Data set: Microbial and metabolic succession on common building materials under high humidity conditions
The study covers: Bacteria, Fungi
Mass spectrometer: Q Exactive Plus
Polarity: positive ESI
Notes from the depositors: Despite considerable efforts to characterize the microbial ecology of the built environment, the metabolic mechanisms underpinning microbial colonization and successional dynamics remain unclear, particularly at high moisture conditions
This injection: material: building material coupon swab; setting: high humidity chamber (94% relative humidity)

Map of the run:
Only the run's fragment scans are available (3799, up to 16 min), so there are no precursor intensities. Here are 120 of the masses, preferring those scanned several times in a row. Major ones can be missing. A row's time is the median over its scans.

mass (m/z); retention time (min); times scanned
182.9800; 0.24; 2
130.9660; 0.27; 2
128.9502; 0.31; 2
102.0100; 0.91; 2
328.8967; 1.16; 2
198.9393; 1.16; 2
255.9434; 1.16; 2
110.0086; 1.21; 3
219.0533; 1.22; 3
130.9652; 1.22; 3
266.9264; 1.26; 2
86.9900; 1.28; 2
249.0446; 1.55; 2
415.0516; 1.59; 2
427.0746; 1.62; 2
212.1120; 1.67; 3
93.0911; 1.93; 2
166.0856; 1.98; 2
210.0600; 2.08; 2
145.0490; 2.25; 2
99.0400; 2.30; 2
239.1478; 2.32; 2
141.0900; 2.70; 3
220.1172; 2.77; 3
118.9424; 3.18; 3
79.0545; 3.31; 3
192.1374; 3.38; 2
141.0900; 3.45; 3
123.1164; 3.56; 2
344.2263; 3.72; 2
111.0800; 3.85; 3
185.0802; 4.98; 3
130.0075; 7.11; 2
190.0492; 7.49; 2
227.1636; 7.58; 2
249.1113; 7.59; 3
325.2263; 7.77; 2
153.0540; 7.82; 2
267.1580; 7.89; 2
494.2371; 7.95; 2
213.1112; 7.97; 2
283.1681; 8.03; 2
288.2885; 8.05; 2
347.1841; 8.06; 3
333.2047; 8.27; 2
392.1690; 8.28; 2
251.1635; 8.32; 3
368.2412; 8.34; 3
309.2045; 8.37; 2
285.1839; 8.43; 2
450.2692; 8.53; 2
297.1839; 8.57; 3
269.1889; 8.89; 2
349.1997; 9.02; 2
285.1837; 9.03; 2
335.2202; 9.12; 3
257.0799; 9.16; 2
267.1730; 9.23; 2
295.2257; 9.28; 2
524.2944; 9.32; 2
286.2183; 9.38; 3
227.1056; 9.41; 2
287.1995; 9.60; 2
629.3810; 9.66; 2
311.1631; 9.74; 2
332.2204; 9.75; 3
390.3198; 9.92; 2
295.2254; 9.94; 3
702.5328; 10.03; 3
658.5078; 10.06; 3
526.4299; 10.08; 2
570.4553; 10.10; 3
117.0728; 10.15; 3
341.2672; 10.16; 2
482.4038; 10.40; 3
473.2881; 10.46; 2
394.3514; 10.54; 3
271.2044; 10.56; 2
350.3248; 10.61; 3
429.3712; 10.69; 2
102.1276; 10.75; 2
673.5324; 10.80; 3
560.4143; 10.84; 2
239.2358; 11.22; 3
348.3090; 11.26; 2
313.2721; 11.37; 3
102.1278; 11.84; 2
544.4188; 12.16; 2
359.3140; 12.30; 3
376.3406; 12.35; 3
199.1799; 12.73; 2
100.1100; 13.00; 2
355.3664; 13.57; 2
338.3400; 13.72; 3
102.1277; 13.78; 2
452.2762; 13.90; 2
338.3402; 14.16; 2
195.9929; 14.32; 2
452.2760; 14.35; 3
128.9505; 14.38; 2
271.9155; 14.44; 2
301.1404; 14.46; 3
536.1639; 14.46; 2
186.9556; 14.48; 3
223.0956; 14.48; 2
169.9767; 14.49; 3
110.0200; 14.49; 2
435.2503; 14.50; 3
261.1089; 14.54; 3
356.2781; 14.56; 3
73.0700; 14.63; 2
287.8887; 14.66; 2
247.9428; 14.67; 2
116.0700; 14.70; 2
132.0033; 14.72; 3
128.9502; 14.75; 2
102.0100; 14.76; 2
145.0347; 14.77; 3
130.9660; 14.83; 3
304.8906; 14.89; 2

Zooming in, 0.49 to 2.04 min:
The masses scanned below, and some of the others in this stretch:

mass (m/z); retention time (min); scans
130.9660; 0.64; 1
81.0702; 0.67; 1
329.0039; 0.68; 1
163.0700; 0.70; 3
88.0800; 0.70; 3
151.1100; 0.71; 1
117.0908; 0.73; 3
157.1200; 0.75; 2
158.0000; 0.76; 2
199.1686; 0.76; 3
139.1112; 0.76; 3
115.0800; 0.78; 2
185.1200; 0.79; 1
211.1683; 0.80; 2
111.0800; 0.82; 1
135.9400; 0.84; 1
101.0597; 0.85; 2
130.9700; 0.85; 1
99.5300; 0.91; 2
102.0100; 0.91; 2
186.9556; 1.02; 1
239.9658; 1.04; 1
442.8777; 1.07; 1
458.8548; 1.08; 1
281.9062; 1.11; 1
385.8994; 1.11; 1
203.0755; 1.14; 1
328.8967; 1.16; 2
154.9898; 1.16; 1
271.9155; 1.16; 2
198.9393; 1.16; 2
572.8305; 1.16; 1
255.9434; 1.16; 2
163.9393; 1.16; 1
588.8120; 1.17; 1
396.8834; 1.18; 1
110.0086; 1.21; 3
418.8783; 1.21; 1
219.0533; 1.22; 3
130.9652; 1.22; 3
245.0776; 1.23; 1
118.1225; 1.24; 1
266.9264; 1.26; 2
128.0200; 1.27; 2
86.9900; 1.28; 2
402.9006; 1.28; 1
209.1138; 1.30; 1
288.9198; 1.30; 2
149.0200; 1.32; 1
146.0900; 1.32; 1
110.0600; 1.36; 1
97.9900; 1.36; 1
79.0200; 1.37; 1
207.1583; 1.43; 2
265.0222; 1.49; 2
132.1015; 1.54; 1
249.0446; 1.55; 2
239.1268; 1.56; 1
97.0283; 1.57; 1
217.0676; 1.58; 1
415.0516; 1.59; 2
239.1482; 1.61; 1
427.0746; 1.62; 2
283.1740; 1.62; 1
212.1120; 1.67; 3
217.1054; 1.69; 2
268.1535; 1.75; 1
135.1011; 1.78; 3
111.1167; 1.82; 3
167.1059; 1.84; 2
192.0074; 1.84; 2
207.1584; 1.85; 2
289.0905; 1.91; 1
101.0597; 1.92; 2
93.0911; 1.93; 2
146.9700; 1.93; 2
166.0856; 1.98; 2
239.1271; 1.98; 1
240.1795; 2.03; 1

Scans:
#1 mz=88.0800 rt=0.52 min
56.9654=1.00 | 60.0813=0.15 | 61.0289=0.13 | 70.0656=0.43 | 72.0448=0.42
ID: No confident formula. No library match.

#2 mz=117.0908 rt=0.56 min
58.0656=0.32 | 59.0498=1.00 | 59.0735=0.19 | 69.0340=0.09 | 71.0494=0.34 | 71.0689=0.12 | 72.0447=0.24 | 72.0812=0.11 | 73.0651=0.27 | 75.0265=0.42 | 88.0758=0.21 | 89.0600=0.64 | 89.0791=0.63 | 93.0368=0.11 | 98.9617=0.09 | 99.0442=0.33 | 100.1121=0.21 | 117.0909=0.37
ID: The ion is C6H13O2+. Much of the strong signal is not assigned to this ion.

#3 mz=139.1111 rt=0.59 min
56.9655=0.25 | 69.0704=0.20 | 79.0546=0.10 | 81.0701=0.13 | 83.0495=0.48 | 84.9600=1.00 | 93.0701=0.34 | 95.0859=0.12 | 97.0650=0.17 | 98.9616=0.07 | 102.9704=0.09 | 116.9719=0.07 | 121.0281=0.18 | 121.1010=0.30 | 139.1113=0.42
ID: The ion is C9H15O+. Confidence 1.00.
Possible structures for C9H14O [M+H]+ (probability): Trans,cis-2,6-Nonadienal, CCC=CCCC=CC=O: 8% | 7-methyloct-6-en-1-yn-3-ol, C#CC(O)CCC=C(C)C: 5% | CC(C)C1C=CC(=O)CC1: 5% | none of these: 82%
Annotated peaks: 139.1113 = C9H15O+ precursor | 121.1010 = C9H13+ (H2O lost) | 97.0650 = C6H9O+ (C3H6 lost) | 95.0859 = C7H11+ (C2H4O lost) | 93.0701 = C7H9+ (C2H6O lost) | 83.0495 = C5H7O+ (C4H8 lost) | 81.0701 = C6H9+ (C3H6O lost) | 79.0546 = C6H7+ (C3H8O lost) | 69.0704 = C5H9+ (C4H6O lost)

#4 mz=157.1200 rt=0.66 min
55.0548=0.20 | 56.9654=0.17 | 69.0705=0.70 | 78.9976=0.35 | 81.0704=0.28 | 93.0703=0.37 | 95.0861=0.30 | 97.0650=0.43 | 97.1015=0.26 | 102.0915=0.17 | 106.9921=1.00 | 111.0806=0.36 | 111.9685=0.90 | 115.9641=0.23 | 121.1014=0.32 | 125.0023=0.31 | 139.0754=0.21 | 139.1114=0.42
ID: The ion is C9H17O2+. Confidence 0.92.
Annotated peaks: 139.1114 = C9H15O+ (H2O lost) | 121.1014 = C9H13+ (2 H2O lost) | 111.0806 = C7H11O+ (C2H6O lost) | 97.1015 = C7H13+ (C2H4O2 lost) | 97.0650 = C6H9O+ (C3H8O lost) | 95.0861 = C7H11+ (C2H6O2 lost) | 93.0703 = C7H9+ | 81.0704 = C6H9+ (C3H8O2 lost) | 69.0705 = C5H9+ (C4H8O2 lost) | 55.0548 = C4H7+

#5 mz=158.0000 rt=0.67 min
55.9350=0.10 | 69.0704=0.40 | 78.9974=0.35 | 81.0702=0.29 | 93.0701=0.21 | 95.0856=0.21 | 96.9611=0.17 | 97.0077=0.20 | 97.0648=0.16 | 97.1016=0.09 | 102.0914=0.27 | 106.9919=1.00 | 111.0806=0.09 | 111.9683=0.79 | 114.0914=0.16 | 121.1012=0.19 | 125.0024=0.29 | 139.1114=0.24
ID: No confident formula. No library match.

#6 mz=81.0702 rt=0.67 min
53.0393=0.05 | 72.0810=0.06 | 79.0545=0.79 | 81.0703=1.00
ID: The ion is C6H9+. This scan alone may not settle the call.

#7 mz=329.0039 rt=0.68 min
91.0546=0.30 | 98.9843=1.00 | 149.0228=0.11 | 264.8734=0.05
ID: Likely inorganic or metal-containing ion. This scan alone may not settle the call. Confidence 0.76.

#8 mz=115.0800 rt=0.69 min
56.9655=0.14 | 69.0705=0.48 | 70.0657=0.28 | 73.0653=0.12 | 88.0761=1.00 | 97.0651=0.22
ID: No confident formula. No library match.

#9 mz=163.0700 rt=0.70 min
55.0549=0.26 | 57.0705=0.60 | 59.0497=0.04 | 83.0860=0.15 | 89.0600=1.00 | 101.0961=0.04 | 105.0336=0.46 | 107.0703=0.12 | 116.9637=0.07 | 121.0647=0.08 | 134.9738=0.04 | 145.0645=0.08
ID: Fragments with one fitting formula: 107.0703 C4H11O3+, 89.0600 C4H9O2+. Commonly read as 89.0600 (polyethylene glycol unit), though other structures fit. No confident formula. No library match.

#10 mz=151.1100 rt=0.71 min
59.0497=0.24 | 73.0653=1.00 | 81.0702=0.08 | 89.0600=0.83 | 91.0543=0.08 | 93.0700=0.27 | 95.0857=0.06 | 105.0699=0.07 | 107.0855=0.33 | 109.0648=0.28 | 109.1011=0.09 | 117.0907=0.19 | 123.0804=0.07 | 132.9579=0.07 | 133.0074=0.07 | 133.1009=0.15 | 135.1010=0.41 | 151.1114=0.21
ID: The ion is C10H15O+. Confidence 0.92.
Annotated peaks: 151.1114 = C10H15O+ precursor | 133.1009 = C10H13+ (H2O lost) | 123.0804 = C8H11O+ (C2H4 lost) | 109.1011 = C8H13+ (C2H2O lost) | 109.0648 = C7H9O+ (C3H6 lost) | 107.0855 = C8H11+ (C2H4O lost) | 105.0699 = C8H9+ (C2H6O lost) | 95.0857 = C7H11+ (C3H4O lost) | 93.0700 = C7H9+ (C3H6O lost) | 91.0543 = C7H7+ (C3H8O lost) | 81.0702 = C6H9+ (C4H6O lost) | 73.0653 = C4H9O+ (C6H6 lost) | 59.0497 = C3H7O+ (C7H8 lost)

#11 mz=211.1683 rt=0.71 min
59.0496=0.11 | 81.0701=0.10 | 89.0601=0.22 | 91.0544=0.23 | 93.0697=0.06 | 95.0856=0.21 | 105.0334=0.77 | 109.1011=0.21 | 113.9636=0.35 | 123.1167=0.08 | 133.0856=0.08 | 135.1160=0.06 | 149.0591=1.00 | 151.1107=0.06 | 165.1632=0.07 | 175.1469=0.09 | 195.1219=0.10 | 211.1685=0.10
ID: Ion C13H23O2+, likely [M+H]+ of C13H22O2; structure open.

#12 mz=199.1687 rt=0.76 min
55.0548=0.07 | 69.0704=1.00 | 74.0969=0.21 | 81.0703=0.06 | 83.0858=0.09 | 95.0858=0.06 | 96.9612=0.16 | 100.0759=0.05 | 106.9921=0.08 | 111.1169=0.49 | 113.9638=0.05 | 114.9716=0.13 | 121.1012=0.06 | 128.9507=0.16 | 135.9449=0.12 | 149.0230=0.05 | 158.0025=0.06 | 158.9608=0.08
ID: Ion C12H23O2+, likely [M+H]+ of C12H22O2; structure open. Confidence 0.88.
Annotated peaks: 121.1012 = C9H13+ | 111.1169 = C8H15+ (C4H8O2 lost) | 95.0858 = C7H11+ | 83.0858 = C6H11+ | 81.0703 = C6H9+ | 69.0704 = C5H9+ | 55.0548 = C4H7+

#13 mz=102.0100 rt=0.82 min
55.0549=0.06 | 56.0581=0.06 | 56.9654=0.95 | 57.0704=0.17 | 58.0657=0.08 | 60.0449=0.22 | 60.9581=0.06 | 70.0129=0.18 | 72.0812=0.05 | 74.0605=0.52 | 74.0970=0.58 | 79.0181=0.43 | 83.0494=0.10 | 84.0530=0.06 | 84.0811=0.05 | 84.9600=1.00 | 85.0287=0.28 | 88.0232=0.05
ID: No confident formula. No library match.

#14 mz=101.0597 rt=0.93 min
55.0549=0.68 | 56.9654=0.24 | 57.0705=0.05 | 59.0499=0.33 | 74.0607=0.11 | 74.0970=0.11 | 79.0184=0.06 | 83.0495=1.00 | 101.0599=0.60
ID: Ion C5H9O2+, likely [M+H]+ of C5H8O2; structure open. Confidence 0.99.
Possible structures for C5H8O2 [M+H]+ (probability): Acetylacetone, CC(=O)CC(C)=O: 35% | 4-Oxopentanal, CC(=O)CCC=O: 10% | Glutaraldehyde, O=CCCCC=O: 9% | none of these: 46%
Annotated peaks: 101.0599 = C5H9O2+ precursor | 83.0495 = C5H7O+ (H2O lost) | 59.0499 = C3H7O+ (C2H2O lost) | 57.0705 = C4H9+ (CO2 lost) | 55.0549 = C4H7+ (CH2O2 lost)

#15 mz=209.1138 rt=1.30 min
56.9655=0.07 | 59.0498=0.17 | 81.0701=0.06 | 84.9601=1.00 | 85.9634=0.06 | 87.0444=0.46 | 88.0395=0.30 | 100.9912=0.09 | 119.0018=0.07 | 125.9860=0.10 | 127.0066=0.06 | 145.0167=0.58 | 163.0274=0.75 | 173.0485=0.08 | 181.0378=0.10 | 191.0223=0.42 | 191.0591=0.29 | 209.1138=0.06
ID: Ion formula probably C10H18NaO3+. The call may need more than this one scan. Much of the strong signal is not assigned to this ion.

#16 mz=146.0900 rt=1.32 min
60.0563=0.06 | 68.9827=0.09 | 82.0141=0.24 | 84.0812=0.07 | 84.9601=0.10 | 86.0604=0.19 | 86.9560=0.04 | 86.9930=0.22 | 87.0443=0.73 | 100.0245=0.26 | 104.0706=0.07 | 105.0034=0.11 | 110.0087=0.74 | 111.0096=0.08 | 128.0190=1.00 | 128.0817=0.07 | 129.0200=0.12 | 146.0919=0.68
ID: No confident formula. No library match.

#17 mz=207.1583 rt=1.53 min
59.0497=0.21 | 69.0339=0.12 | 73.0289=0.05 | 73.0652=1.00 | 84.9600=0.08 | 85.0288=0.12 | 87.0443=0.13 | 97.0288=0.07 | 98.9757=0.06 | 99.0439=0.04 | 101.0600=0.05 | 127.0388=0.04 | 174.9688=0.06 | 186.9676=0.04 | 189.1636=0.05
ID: Ion C10H23O4+, likely [M+H]+ of C10H22O4; structure open. Confidence 0.95. Likely class: Organooxygen compounds.
Possible structures for C10H22O4 [M+H]+ (probability): COCC(C)OCC(C)OCC(C)O: 10% | none of these: 90%
Annotated peaks: 101.0600 = C5H9O2+ | 99.0439 = C5H7O2+ | 87.0443 = C4H7O2+ | 85.0288 = C4H5O2+ | 73.0652 = C4H9O+ | 73.0289 = C3H5O2+ | 69.0339 = C4H5O+ | 59.0497 = C3H7O+

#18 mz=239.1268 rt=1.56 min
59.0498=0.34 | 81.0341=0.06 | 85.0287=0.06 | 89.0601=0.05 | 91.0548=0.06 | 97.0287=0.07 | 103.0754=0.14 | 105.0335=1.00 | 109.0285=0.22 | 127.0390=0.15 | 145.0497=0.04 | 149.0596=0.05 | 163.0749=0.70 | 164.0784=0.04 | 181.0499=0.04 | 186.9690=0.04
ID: Ion C13H19O4+, likely [M+H]+ of C13H18O4; structure open. Confidence 0.95.
Possible structures for C13H18O4 [M+H]+ (probability): 2-[2-(2-methoxyethoxy)ethoxy]-1-phenylethanone, COCCOCCOCC(=O)c1ccccc1: 14% | 1-(2-hydroxypropoxy)propan-2-yl benzoate, CC(O)COCC(C)OC(=O)c1ccccc1: 9% | none of these: 77%
Annotated peaks: 181.0499 = C9H9O4+ (C4H10 lost) | 163.0749 = C10H11O2+ (C3H8O2 lost) | 149.0596 = C9H9O2+ (C4H10O2 lost) | 145.0497 = C6H9O4+ (C7H10 lost) | 127.0390 = C6H7O3+ | 109.0285 = C6H5O2+ | 105.0335 = C7H5O+ | 103.0754 = C5H11O2+ | 97.0287 = C5H5O2+ | 91.0548 = C7H7+ | 89.0601 = C4H9O2+ | 85.0287 = C4H5O2+ | 81.0341 = C5H5O+ | 59.0498 = C3H7O+

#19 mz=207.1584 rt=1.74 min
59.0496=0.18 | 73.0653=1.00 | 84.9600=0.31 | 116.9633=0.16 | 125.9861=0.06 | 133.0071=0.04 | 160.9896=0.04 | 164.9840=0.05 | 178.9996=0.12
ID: Ion C10H23O4+, likely [M+H]+ of C10H22O4; structure open. Confidence 0.95. Likely class: Organooxygen compounds.
Possible structures for C10H22O4 [M+H]+ (probability): COCC(C)OCC(C)OCC(C)O: 18% | 2-[2-(2-methoxypropoxy)propoxy]propan-1-ol, COC(C)COC(C)COC(C)CO: 4% | 1-[2-(2-methoxypropoxy)propoxy]propan-2-ol, COC(C)COC(C)COCC(C)O: 3% | none of these: 75%
Annotated peaks: 73.0653 = C4H9O+ | 59.0496 = C3H7O+

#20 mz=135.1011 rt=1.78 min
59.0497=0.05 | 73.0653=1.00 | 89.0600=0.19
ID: The ion is C6H15O3+. Confidence 1.00. Likely class: Organooxygen compounds.
Annotated peaks: 89.0600 = C4H9O2+ (C2H6O lost) | 73.0653 = C4H9O+ (C2H6O2 lost) | 59.0497 = C3H7O+ (C3H8O2 lost)

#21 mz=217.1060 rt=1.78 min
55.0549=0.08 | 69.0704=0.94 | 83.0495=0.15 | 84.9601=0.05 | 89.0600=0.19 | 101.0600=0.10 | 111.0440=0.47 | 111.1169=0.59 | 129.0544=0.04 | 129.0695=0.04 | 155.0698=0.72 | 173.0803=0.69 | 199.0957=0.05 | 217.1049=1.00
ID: Best formula C9H14N4O as [M+Na]+; not identified further.
Annotated peaks: 217.1049 = C9H14N4NaO+ precursor | 199.0957 = C9H12N4Na+ (H2O lost) | 173.0803 = C7H10N4Na+ (C2H4O lost) | 83.0495 = C5H7O+ | 69.0704 = C5H9+ | 55.0549 = C4H7+

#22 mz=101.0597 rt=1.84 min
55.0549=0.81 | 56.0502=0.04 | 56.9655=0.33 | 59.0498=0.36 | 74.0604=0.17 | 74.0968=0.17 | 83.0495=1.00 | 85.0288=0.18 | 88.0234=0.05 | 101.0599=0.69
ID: Ion C5H9O2+, likely [M+H]+ of C5H8O2; structure open. Confidence 0.99.
Possible structures for C5H8O2 [M+H]+ (probability): Acetylacetone, CC(=O)CC(C)=O: 35% | 4-Oxopentanal, CC(=O)CCC=O: 10% | Glutaraldehyde, O=CCCCC=O: 9% | none of these: 46%
Annotated peaks: 101.0599 = C5H9O2+ precursor | 85.0288 = C4H5O2+ (CH4 lost) | 83.0495 = C5H7O+ (H2O lost) | 59.0498 = C3H7O+ (C2H2O lost) | 55.0549 = C4H7+ (CH2O2 lost)

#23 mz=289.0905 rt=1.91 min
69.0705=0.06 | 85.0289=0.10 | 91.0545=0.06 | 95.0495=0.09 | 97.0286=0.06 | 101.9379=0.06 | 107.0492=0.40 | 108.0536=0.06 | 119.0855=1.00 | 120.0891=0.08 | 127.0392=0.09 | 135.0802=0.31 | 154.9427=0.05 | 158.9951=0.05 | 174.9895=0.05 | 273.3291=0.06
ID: Ion C12H17O8+, likely [M+H]+ of C12H16O8; structure open. Confidence 0.94.
Annotated peaks: 135.0802 = C9H11O+ | 127.0392 = C6H7O3+ | 119.0855 = C9H11+ | 107.0492 = C7H7O+ | 97.0286 = C5H5O2+ | 95.0495 = C6H7O+ | 91.0545 = C7H7+ | 85.0289 = C4H5O2+ | 69.0705 = C5H9+

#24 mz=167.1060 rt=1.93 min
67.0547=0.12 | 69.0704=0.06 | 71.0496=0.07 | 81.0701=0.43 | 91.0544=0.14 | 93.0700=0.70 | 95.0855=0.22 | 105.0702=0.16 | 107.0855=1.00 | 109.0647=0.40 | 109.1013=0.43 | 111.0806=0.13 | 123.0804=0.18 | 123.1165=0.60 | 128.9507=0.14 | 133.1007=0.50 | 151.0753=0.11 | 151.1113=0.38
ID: The ion is C10H15O2+. Confidence 1.00.
Annotated peaks: 151.0753 = C9H11O2+ (CH4 lost) | 123.1165 = C9H15+ (CO2 lost) | 123.0804 = C8H11O+ (C2H4O lost) | 111.0806 = C7H11O+ (C3H4O lost) | 109.1013 = C8H13+ (C2H2O2 lost) | 109.0647 = C7H9O+ (C3H6O lost) | 107.0855 = C8H11+ (C2H4O2 lost) | 105.0702 = C8H9+ (C2H6O2 lost) | 95.0855 = C7H11+ (C3H4O2 lost) | 93.0700 = C7H9+ (C3H6O2 lost) | 91.0544 = C7H7+ (C3H8O2 lost) | 81.0701 = C6H9+ (C4H6O2 lost) | 71.0496 = C4H7O+ (C6H8O lost) | 69.0704 = C5H9+ (C5H6O2 lost) | 67.0547 = C5H7+

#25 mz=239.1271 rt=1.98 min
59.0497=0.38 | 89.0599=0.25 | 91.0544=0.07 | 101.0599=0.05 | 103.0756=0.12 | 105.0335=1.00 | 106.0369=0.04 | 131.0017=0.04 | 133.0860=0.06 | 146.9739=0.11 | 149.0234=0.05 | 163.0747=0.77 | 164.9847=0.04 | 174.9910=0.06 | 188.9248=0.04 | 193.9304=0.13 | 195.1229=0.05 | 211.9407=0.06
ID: Ion C13H19O4+, likely [M+H]+ of C13H18O4; structure open. Confidence 0.96.
Possible structures for C13H18O4 [M+H]+ (probability): 2-[2-(2-methoxyethoxy)ethoxy]-1-phenylethanone, COCCOCCOCC(=O)c1ccccc1: 14% | 1-(2-hydroxypropoxy)propan-2-yl benzoate, CC(O)COCC(C)OC(=O)c1ccccc1: 9% | none of these: 77%
Annotated peaks: 163.0747 = C10H11O2+ (C3H8O2 lost) | 133.0860 = C6H13O3+ | 105.0335 = C7H5O+ | 103.0756 = C5H11O2+ | 101.0599 = C5H9O2+ | 91.0544 = C7H7+ | 89.0599 = C4H9O2+ | 59.0497 = C3H7O+

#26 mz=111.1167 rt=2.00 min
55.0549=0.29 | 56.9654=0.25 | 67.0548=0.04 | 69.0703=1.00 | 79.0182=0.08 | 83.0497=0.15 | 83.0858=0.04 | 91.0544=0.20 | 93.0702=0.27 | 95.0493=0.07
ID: The ion is C8H15+. Confidence 1.00.
Annotated peaks: 83.0858 = C6H11+ (C2H4 lost) | 69.0703 = C5H9+ (C3H6 lost) | 67.0548 = C5H7+ (C3H8 lost) | 55.0549 = C4H7+ (C4H8 lost)

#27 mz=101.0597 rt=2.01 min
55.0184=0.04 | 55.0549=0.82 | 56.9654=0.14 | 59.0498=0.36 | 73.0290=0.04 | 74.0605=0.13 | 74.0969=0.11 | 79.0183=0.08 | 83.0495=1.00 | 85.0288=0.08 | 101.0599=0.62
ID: Ion C5H9O2+, likely [M+H]+ of C5H8O2; structure open. Confidence 0.99.
Possible structures for C5H8O2 [M+H]+ (probability): Acetylacetone, CC(=O)CC(C)=O: 35% | 4-Oxopentanal, CC(=O)CCC=O: 10% | Glutaraldehyde, O=CCCCC=O: 9% | none of these: 46%
Annotated peaks: 101.0599 = C5H9O2+ precursor | 85.0288 = C4H5O2+ (CH4 lost) | 83.0495 = C5H7O+ (H2O lost) | 73.0290 = C3H5O2+ (C2H4 lost) | 59.0498 = C3H7O+ (C2H2O lost) | 55.0549 = C4H7+ (CH2O2 lost) | 55.0184 = C3H3O+ (C2H6O lost)

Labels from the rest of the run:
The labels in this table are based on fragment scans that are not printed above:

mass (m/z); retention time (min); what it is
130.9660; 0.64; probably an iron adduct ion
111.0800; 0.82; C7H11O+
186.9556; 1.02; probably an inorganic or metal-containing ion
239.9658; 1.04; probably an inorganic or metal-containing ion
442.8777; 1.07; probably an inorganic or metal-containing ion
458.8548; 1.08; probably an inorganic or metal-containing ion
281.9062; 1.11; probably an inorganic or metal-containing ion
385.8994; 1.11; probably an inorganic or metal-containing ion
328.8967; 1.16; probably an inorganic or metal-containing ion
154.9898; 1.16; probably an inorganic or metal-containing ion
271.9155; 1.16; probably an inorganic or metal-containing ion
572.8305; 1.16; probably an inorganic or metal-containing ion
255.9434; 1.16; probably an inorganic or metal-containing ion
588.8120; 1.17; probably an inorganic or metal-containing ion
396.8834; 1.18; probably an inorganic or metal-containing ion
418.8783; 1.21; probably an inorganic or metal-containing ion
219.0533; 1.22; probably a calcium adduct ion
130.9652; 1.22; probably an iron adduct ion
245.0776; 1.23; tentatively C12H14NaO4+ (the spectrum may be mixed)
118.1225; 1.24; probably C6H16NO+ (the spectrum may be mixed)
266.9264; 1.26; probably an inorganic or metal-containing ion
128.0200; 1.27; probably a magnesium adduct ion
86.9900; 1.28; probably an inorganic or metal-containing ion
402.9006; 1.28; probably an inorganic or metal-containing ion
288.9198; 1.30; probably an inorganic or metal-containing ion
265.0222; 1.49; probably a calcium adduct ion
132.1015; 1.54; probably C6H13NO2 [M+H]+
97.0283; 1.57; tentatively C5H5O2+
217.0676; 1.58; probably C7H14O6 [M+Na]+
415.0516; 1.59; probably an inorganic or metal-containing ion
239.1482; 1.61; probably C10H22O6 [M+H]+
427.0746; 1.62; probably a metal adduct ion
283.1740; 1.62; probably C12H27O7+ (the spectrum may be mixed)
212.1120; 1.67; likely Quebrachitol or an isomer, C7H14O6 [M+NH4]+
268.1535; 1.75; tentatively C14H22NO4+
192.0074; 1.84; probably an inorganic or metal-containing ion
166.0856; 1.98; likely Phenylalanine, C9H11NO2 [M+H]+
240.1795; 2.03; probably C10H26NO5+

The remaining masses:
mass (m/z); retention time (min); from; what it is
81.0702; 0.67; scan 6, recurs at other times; probably C6H9+ (perhaps background, or a peak's tail)
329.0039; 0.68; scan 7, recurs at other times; probably an inorganic or metal-containing ion (perhaps background, or a peak's tail)
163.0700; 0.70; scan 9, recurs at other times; unknown (perhaps background, or a peak's tail)
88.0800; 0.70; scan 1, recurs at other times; unknown (perhaps background, or a peak's tail)
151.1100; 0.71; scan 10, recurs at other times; C10H15O+ (perhaps background, or a peak's tail)
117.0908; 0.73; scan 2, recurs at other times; probably C6H13O2+ (the spectrum may be mixed) (perhaps background, or a peak's tail)
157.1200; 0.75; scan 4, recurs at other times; C9H17O2+ (perhaps background, or a peak's tail)
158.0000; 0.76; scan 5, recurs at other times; unknown (perhaps background, or a peak's tail)
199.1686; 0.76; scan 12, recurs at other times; probably C12H22O2 [M+H]+ (perhaps background, or a peak's tail)
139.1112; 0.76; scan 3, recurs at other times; C9H15O+ (perhaps background, or a peak's tail)
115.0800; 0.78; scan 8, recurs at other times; unknown (perhaps background, or a peak's tail)
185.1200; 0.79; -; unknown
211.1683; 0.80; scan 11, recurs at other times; probably C13H22O2 [M+H]+ (perhaps background, or a peak's tail)
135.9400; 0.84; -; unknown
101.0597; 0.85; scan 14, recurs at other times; probably C5H8O2 [M+H]+ (perhaps background, or a peak's tail)
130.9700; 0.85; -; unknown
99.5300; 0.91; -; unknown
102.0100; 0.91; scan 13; unknown
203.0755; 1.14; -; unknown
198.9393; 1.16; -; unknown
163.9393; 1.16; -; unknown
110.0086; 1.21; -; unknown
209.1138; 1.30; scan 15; tentatively C10H18NaO3+ (the spectrum may be mixed)
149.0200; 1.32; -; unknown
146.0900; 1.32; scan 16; unknown
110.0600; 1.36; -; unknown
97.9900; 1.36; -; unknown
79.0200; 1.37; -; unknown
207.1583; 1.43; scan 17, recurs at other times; probably C10H22O4 [M+H]+ (perhaps background, or a peak's tail)
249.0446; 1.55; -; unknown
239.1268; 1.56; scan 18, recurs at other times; probably C13H18O4 [M+H]+ (perhaps background, or a peak's tail)
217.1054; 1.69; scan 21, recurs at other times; probably C9H14N4O [M+Na]+ (perhaps background, or a peak's tail)
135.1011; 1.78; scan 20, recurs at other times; C6H15O3+ (perhaps background, or a peak's tail)
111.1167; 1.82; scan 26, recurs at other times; C8H15+ (perhaps background, or a peak's tail)
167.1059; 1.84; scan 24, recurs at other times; C10H15O2+ (perhaps background, or a peak's tail)
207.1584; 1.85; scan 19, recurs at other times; probably C10H22O4 [M+H]+ (perhaps background, or a peak's tail)
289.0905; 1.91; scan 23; probably C12H16O8 [M+H]+
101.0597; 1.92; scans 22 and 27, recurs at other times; probably C5H8O2 [M+H]+ (perhaps background, or a peak's tail)
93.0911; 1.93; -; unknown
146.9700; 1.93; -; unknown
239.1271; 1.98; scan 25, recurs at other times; probably C13H18O4 [M+H]+ (perhaps background, or a peak's tail)